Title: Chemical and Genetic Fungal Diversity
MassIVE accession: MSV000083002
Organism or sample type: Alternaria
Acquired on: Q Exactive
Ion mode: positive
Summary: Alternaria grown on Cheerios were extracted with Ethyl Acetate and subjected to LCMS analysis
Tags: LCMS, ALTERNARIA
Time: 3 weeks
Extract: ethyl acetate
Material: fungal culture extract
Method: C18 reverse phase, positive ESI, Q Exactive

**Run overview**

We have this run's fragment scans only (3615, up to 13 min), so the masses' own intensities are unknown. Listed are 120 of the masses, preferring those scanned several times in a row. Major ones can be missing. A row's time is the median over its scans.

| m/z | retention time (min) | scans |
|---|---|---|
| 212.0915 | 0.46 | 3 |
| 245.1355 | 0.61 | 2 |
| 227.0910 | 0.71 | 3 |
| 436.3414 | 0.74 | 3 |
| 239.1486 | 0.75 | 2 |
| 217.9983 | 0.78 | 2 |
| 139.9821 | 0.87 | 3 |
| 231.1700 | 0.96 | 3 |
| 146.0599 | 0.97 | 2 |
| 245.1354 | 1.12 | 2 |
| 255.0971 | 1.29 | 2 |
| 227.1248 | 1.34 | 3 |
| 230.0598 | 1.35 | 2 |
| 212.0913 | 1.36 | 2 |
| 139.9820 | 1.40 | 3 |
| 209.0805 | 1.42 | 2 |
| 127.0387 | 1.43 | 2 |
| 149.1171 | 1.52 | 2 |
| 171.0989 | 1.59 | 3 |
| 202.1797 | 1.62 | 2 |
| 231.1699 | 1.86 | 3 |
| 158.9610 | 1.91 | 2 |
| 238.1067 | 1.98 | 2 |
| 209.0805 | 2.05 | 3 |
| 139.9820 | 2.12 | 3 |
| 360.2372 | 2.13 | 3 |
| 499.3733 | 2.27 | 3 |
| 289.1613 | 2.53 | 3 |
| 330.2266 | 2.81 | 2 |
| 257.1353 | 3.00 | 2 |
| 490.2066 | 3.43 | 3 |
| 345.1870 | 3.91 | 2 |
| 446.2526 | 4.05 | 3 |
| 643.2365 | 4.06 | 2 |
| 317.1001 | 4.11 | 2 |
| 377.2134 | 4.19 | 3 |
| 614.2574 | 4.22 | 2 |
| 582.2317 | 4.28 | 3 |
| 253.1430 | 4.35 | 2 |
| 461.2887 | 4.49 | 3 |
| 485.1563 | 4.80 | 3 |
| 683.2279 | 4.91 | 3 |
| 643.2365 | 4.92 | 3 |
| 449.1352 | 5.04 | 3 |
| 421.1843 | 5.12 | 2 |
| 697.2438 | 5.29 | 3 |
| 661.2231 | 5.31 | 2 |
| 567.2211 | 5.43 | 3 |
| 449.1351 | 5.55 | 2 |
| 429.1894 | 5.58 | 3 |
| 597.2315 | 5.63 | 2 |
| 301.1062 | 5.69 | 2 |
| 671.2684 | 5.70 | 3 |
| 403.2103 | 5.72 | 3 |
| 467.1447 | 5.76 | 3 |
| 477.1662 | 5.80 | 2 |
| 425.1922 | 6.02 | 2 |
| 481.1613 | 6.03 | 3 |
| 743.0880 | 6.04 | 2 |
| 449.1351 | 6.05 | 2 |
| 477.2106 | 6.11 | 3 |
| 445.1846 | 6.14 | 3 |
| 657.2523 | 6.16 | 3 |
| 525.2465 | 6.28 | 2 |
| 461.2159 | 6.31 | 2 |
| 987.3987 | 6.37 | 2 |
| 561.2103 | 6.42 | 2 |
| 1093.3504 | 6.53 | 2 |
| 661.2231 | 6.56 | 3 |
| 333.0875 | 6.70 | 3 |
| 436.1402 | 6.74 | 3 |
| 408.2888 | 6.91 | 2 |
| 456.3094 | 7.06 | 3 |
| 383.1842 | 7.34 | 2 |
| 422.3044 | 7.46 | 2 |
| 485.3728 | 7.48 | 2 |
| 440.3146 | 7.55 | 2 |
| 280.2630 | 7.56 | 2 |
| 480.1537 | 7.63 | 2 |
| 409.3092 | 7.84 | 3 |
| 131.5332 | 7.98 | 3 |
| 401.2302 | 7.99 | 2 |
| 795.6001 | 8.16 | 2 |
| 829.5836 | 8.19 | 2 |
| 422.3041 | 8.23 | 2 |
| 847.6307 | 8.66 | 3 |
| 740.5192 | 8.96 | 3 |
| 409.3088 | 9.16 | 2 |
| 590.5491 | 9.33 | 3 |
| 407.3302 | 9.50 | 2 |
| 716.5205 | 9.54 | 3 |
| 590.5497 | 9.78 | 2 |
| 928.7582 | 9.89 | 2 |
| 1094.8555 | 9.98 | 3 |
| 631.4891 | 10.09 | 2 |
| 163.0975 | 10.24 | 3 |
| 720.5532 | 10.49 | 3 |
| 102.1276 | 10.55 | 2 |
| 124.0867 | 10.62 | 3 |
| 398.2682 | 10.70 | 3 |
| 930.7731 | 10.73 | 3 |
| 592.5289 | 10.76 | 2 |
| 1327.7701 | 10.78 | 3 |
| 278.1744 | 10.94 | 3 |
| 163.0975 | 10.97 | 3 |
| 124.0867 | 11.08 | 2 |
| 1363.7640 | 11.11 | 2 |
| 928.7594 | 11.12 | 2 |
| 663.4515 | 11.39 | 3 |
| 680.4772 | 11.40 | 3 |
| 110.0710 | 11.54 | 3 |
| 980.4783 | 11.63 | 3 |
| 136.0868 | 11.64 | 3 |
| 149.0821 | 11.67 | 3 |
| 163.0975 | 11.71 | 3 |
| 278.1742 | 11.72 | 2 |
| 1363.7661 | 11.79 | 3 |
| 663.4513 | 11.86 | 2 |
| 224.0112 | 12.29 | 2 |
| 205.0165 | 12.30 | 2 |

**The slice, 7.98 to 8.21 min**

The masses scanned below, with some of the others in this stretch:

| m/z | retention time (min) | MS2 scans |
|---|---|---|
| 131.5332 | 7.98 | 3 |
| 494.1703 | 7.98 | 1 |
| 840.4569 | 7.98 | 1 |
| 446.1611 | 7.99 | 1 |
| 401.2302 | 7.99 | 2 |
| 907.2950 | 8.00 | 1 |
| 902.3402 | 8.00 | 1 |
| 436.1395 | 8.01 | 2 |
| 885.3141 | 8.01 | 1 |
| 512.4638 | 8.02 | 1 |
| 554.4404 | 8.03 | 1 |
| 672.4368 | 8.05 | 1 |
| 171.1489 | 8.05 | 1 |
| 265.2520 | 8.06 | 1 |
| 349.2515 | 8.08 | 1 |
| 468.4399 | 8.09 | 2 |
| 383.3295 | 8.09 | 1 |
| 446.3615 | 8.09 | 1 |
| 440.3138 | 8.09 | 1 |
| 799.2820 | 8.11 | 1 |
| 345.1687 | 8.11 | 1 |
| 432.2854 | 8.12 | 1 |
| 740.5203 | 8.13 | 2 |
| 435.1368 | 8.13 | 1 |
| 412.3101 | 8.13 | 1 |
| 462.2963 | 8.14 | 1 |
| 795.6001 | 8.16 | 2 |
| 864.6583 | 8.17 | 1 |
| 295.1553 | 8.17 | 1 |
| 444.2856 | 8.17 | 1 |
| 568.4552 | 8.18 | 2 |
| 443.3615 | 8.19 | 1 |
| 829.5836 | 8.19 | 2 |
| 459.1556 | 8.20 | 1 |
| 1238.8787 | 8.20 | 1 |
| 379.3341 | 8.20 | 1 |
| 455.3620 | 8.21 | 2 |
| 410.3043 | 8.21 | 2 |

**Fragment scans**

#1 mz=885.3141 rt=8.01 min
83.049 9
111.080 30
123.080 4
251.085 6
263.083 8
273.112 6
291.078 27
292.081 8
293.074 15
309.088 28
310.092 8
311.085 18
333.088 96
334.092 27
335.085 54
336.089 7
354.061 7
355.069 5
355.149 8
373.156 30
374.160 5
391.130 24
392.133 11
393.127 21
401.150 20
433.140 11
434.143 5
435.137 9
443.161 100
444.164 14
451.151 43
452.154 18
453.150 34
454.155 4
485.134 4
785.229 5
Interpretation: Possibly a dimer of the ion at 443.161. By mass alone: 111.080 C7H11O+, 83.049 C5H7O+.

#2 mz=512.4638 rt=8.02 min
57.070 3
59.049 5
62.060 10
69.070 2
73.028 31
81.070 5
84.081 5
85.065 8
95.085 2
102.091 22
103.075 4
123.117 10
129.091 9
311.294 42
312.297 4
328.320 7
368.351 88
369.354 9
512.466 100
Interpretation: Composition C31H62NO4+; not identified further. Confidence 0.97. Likely class: Fatty Acyls.
Peak assignments:
- 59.049 = C3H7O+
- 62.060 = C2H8NO+
- 73.028 = C3H5O2+
- 81.070 = C6H9+
- 84.081 = C5H10N+
- 85.065 = C5H9O+
- 102.091 = C5H12NO+
- 103.075 = C5H11O2+
- 123.117 = C9H15+
- 129.091 = C7H13O2+
- 311.294 = C20H39O2+
- 328.320 = C20H42NO2+
- 368.351 = C23H46NO2+
- 512.466 = C31H62NO4+ precursor

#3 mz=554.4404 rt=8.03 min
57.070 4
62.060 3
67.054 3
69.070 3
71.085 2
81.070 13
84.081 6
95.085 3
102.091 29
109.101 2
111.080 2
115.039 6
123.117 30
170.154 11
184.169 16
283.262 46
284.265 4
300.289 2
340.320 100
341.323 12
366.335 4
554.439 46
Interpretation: Composition C32H60NO6+; not identified further. Confidence 0.96.
Peak assignments:
- 57.070 = C4H9+
- 81.070 = C6H9+
- 84.081 = C5H10N+
- 102.091 = C5H12NO+
- 115.039 = C5H7O3+
- 123.117 = C9H15+
- 170.154 = C10H20NO+
- 184.169 = C11H22NO+
- 283.262 = C18H35O2+
- 340.320 = C21H42NO2+
- 554.439 = C32H60NO6+ precursor

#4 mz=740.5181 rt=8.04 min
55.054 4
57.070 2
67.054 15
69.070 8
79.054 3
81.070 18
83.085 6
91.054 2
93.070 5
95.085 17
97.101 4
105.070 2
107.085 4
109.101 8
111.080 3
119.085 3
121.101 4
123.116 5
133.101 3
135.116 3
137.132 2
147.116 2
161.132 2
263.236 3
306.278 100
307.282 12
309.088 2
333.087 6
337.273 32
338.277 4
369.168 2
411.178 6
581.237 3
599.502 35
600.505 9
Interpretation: phosphatidylethanolamine; PE 36:4; C41H74NO8P; [M+H]+. Only the total of carbons and double bonds is known.
Peak assignments:
- 67.054 = C5H7+
- 69.070 = C5H9+
- 81.070 = C6H9+
- 83.085 = C6H11+
- 93.070 = C7H9+
- 95.085 = C7H11+
- 107.085 = C8H11+
- 109.101 = C8H13+
- 121.101 = C9H13+
- 123.116 = C9H15+
- 306.278 = C20H36NO+
- 333.087 = C17H18O5P+
- 337.273 = C21H37O3+
- 599.502 = C39H67O4+

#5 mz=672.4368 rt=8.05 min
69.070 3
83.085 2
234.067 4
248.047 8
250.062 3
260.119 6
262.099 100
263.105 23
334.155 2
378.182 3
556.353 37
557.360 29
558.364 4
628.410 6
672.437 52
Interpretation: Candidate ion formulas, none certain: C39H63NO6P+, score 0.40.

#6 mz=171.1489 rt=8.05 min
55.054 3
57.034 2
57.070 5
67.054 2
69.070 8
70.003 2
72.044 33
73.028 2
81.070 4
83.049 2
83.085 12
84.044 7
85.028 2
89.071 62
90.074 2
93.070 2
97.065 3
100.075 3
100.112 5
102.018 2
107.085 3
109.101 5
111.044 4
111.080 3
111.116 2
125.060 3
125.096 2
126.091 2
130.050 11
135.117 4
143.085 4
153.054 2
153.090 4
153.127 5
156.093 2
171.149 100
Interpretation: Likely formula C9H18N2O ([M+H]+, ion C9H19N2O+). Confidence 0.93.
Possible structures for C9H18N2O [M+H]+ (probability):
- 3-Cyclohexyl-1,1-dimethylurea, CN(C)C(=O)NC1CCCCC1 14%
- something else 86%
Peak assignments:
- 55.054 = C4H7+
- 57.070 = C4H9+
- 69.070 = C5H9+
- 72.044 = C3H6NO+
- 81.070 = C6H9+
- 83.085 = C6H11+
- 84.044 = C4H6NO+
- 89.071 = C3H9N2O+
- 97.065 = C6H9O+
- 100.075 = C5H10NO+
- 100.112 = C6H14N+
- 107.085 = C8H11+
- 109.101 = C8H13+
- 111.080 = C7H11O+
- 171.149 = C9H19N2O+ precursor

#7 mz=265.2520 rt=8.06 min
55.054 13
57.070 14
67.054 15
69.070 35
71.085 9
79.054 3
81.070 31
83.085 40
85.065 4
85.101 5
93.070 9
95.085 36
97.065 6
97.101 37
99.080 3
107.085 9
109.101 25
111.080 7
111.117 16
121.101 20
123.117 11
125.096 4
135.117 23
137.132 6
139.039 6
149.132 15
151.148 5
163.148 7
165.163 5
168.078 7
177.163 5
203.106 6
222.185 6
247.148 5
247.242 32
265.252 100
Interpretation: Composition C18H33O+; not identified further. Confidence 1.00.
Peak assignments:
- 55.054 = C4H7+
- 57.070 = C4H9+
- 67.054 = C5H7+
- 69.070 = C5H9+
- 71.085 = C5H11+
- 79.054 = C6H7+
- 81.070 = C6H9+
- 83.085 = C6H11+
- 85.065 = C5H9O+
- 85.101 = C6H13+
- 93.070 = C7H9+
- 95.085 = C7H11+
- 97.065 = C6H9O+
- 97.101 = C7H13+
- 99.080 = C6H11O+
- 107.085 = C8H11+
- 109.101 = C8H13+
- 111.080 = C7H11O+
- 111.117 = C8H15+
- 121.101 = C9H13+
- 123.117 = C9H15+
- 125.096 = C8H13O+
- 135.117 = C10H15+
- 137.132 = C10H17+
- 149.132 = C11H17+
- 151.148 = C11H19+
- 163.148 = C12H19+
- 165.163 = C12H21+
- 177.163 = C13H21+
- 247.242 = C18H31+
- 265.252 = C18H33O+ precursor

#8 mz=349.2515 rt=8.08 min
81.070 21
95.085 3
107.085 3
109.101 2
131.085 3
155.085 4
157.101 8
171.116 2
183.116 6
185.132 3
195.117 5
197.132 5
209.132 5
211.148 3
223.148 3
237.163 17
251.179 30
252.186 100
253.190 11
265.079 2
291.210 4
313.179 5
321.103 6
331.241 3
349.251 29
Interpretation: Ion formula probably C25H33O+. May be an in-source fragment. Confidence 0.52.
Peak assignments:
- 81.070 = C6H9+
- 157.101 = C12H13+
- 183.116 = C14H15+
- 195.117 = C15H15+
- 197.132 = C15H17+
- 209.132 = C16H17+
- 237.163 = C18H21+
- 251.179 = C19H23+
- 252.186 = C19H24+•
- 349.251 = C25H33O+ precursor

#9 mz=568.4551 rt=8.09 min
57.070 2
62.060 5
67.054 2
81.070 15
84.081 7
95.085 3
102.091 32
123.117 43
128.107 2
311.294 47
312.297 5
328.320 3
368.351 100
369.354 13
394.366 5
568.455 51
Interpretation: Likely formula C33H61NO6 ([M+H]+, ion C33H62NO6+). Confidence 0.97. Likely class: Fatty Acyls.
Possible structures for C33H61NO6 [M+H]+ (probability):
- CCCCCCCCCCCCCCCCCC(=O)OCCN1C(C)(C)CC(OC(=O)CCC(=O)O)CC1(C)C (in silico) 22%
- something else 78%
Peak assignments:
- 62.060 = C2H8NO+
- 81.070 = C6H9+
- 84.081 = C5H10N+
- 102.091 = C5H12NO+
- 123.117 = C9H15+
- 311.294 = C20H39O2+
- 368.351 = C23H46NO2+
- 394.366 = C25H48NO2+
- 568.455 = C33H62NO6+ precursor

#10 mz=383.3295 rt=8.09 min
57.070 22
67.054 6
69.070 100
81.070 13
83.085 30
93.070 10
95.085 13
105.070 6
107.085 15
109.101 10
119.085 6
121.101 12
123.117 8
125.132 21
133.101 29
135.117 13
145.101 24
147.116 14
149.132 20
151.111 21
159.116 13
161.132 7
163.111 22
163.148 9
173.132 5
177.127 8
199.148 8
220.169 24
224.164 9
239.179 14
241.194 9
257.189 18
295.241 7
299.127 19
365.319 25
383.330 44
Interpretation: Composition C27H43O+; not identified further. Confidence 1.00.
Peak assignments:
- 57.070 = C4H9+
- 67.054 = C5H7+
- 69.070 = C5H9+
- 81.070 = C6H9+
- 83.085 = C6H11+
- 93.070 = C7H9+
- 95.085 = C7H11+
- 105.070 = C8H9+
- 107.085 = C8H11+
- 109.101 = C8H13+
- 119.085 = C9H11+
- 121.101 = C9H13+
- 123.117 = C9H15+
- 125.132 = C9H17+
- 133.101 = C10H13+
- 135.117 = C10H15+
- 145.101 = C11H13+
- 147.116 = C11H15+
- 149.132 = C11H17+
- 151.111 = C10H15O+
- 159.116 = C12H15+
- 161.132 = C12H17+
- 163.111 = C11H15O+
- 163.148 = C12H19+
- 173.132 = C13H17+
- 177.127 = C12H17O+
- 199.148 = C15H19+
- 239.179 = C18H23+
- 241.194 = C18H25+
- 257.189 = C18H25O+
- 295.241 = C22H31+
- 365.319 = C27H41+
- 383.330 = C27H43O+ precursor

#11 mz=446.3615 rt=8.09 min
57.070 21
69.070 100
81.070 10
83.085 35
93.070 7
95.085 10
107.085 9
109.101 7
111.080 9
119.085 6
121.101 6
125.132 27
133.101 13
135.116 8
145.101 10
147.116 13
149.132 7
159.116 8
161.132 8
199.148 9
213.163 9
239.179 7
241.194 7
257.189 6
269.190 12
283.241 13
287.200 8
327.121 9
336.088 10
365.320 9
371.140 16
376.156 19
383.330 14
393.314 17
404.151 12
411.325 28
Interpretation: Likely formula C28H44O3 ([M+NH4]+, ion C28H48NO3+). Confidence 0.96.
Peak assignments:
- 57.070 = C4H9+
- 69.070 = C5H9+
- 81.070 = C6H9+
- 83.085 = C6H11+
- 93.070 = C7H9+
- 95.085 = C7H11+
- 107.085 = C8H11+
- 109.101 = C8H13+
- 111.080 = C7H11O+
- 119.085 = C9H11+
- 121.101 = C9H13+
- 125.132 = C9H17+
- 133.101 = C10H13+
- 135.116 = C10H15+
- 145.101 = C11H13+
- 147.116 = C11H15+
- 149.132 = C11H17+
- 159.116 = C12H15+
- 161.132 = C12H17+
- 199.148 = C15H19+
- 213.163 = C16H21+
- 239.179 = C18H23+
- 241.194 = C18H25+
- 257.189 = C18H25O+
- 283.241 = C21H31+
- 287.200 = C19H27O2+
- 365.320 = C27H41+
- 383.330 = C27H43O+
- 393.314 = C28H41O+
- 411.325 = C28H43O2+

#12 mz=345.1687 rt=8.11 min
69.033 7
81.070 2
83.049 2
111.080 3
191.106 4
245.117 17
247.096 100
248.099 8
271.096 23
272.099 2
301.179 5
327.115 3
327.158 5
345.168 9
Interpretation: Composition C20H25O5+; not identified further. Confidence 0.99.
Peak assignments:
- 69.033 = C4H5O+
- 245.117 = C15H17O3+
- 247.096 = C14H15O4+
- 271.096 = C16H15O4+
- 301.179 = C19H25O3+
- 327.158 = C20H23O4+
- 345.168 = C20H25O5+ precursor

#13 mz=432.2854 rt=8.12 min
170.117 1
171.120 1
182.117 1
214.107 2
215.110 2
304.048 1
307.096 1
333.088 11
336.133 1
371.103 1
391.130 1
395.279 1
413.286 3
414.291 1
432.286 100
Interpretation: Composition C27H39NNaO2+; not identified further. This ion alone may not settle the call.

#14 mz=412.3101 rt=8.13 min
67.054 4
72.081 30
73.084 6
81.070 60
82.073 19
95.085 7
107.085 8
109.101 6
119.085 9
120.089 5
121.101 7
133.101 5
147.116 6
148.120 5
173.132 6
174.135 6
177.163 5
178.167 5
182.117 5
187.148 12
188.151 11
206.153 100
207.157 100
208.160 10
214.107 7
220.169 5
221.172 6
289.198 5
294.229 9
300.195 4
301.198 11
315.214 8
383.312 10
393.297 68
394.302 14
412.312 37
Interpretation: By mass alone: 173.132 C13H17+, 147.116 C11H15+, 121.101 C9H13+, 119.085 C9H11+, 109.101 C8H13+, 107.085 C8H11+, 95.085 C7H11+, 81.070 C6H9+, 72.081 C4H10N+.

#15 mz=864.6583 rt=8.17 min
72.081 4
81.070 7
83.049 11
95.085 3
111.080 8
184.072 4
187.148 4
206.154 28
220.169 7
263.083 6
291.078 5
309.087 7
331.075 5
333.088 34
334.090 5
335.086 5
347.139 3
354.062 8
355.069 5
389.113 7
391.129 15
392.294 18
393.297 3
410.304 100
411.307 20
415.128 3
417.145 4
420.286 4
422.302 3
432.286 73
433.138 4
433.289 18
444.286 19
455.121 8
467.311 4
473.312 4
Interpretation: Ion formula probably C56H86N3O4+. This ion alone may not settle the call. Confidence 0.67.
Peak assignments:
- 72.081 = C4H10N+
- 81.070 = C6H9+
- 83.049 = C5H7O+
- 111.080 = C7H11O+
- 206.154 = C13H20NO+
- 220.169 = C14H22NO+
- 309.087 = C17H13N2O4+
- 333.088 = C19H13N2O4+
- 392.294 = C27H38NO+
- 410.304 = C27H40NO2+
- 420.286 = C23H38N3O4+
- 432.286 = C24H38N3O4+
- 444.286 = C25H38N3O4+

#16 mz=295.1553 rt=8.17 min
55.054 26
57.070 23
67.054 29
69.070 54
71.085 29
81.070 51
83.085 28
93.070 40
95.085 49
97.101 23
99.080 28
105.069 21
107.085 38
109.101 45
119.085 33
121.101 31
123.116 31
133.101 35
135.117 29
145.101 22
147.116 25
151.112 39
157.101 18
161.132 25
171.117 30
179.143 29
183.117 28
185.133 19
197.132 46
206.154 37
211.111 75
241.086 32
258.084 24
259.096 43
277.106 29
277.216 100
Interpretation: Ion formula probably C17H19N4O+. The call may need more than this one scan. Confidence 0.57.
Possible structures for C17H18N4O [M+H]+ (probability):
- 6-piperazin-1-yl-11H-benzo[b][1,4]benzodiazepin-3-ol, Oc1ccc2c(c1)N=C(N1CCNCC1)c1ccccc1N2 8%
- O=C1CC=CC2=C1C(N1CCNCC1)=Nc1ccccc1N2 4%
- something else 88%
Peak assignments:
- 55.054 = C4H7+
- 57.070 = C4H9+
- 67.054 = C5H7+
- 69.070 = C5H9+
- 71.085 = C5H11+
- 81.070 = C6H9+
- 83.085 = C6H11+
- 93.070 = C7H9+
- 95.085 = C7H11+
- 97.101 = C7H13+
- 99.080 = C6H11O+
- 105.069 = C8H9+
- 107.085 = C8H11+
- 109.101 = C8H13+
- 119.085 = C9H11+
- 121.101 = C9H13+
- 123.116 = C9H15+
- 133.101 = C10H13+
- 135.117 = C10H15+
- 145.101 = C11H13+
- 147.116 = C11H15+
- 151.112 = C10H15O+
- 157.101 = C12H13+
- 171.117 = C13H15+
- 183.117 = C14H15+
- 185.133 = C14H17+
- 197.132 = C15H17+
- 211.111 = C15H15O+

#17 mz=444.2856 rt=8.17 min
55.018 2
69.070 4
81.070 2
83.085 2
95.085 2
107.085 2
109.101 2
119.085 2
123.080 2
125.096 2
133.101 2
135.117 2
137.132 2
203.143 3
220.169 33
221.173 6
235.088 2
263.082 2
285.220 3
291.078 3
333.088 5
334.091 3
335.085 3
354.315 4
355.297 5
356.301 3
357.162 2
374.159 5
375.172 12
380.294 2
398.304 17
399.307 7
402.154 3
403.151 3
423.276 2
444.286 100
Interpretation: Ion formula probably C28H39NNaO2+. This ion alone may not settle the call.

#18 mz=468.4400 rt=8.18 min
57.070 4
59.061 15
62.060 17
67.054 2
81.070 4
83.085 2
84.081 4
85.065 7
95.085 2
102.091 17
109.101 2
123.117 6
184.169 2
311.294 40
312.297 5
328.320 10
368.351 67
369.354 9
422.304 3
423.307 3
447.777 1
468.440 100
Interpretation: [M+H]+ of C29H57NO3; probably CCCCCCCCCCCCCCCCCC(=O)OCCN1C(C)(C)CC(O)CC1(C)C or a near isomer. Confidence 0.70.
Peak assignments:
- 57.070 = C4H9+
- 62.060 = C2H8NO+
- 81.070 = C6H9+
- 84.081 = C5H10N+
- 85.065 = C5H9O+
- 102.091 = C5H12NO+
- 123.117 = C9H15+
- 311.294 = C20H39O2+
- 328.320 = C20H42NO2+
- 368.351 = C23H46NO2+
- 468.440 = C29H58NO3+ precursor

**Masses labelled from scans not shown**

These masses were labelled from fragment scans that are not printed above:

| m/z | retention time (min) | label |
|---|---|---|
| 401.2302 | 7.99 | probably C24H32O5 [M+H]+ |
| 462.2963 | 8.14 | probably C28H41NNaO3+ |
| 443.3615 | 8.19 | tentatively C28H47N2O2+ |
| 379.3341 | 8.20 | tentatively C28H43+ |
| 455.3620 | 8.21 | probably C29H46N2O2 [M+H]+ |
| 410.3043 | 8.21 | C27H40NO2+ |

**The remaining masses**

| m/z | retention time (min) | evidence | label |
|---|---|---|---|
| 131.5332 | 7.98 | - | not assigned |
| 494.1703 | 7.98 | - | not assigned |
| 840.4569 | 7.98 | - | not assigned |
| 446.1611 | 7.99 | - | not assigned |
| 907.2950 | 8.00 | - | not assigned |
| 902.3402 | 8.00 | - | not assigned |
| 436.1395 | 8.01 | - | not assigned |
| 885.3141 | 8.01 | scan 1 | not assigned |
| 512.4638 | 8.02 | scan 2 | C31H62NO4+ |
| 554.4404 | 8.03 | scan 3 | C32H60NO6+ |
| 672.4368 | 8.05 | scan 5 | not assigned |
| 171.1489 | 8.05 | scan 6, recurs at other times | probably C9H18N2O [M+H]+ (perhaps background, or a peak's tail) |
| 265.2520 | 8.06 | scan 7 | C18H33O+ |
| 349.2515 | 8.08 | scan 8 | tentatively C25H33O+ |
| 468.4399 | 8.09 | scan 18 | likely CCCCCCCCCCCCCCCCCC(=O)OCCN1C(C)(C)CC(O)CC1(C)C or an isomer, C29H57NO3 [M+H]+, usually a lab contaminant |
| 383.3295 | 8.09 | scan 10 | C27H43O+ |
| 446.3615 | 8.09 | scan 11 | probably C28H44O3 [M+NH4]+ |
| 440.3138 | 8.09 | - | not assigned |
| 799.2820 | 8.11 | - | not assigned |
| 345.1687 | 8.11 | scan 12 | C20H25O5+ |
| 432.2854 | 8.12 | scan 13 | probably C27H39NNaO2+ |
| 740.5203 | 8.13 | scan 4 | PE 36:4, C41H74NO8P [M+H]+ |
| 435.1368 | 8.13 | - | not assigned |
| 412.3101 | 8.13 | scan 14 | not assigned |
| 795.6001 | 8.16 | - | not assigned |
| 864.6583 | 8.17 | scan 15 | tentatively C56H86N3O4+ |
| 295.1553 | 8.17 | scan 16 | tentatively C17H19N4O+ |
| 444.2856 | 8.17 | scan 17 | tentatively C28H39NNaO2+ |
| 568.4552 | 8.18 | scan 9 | probably C33H61NO6 [M+H]+ |
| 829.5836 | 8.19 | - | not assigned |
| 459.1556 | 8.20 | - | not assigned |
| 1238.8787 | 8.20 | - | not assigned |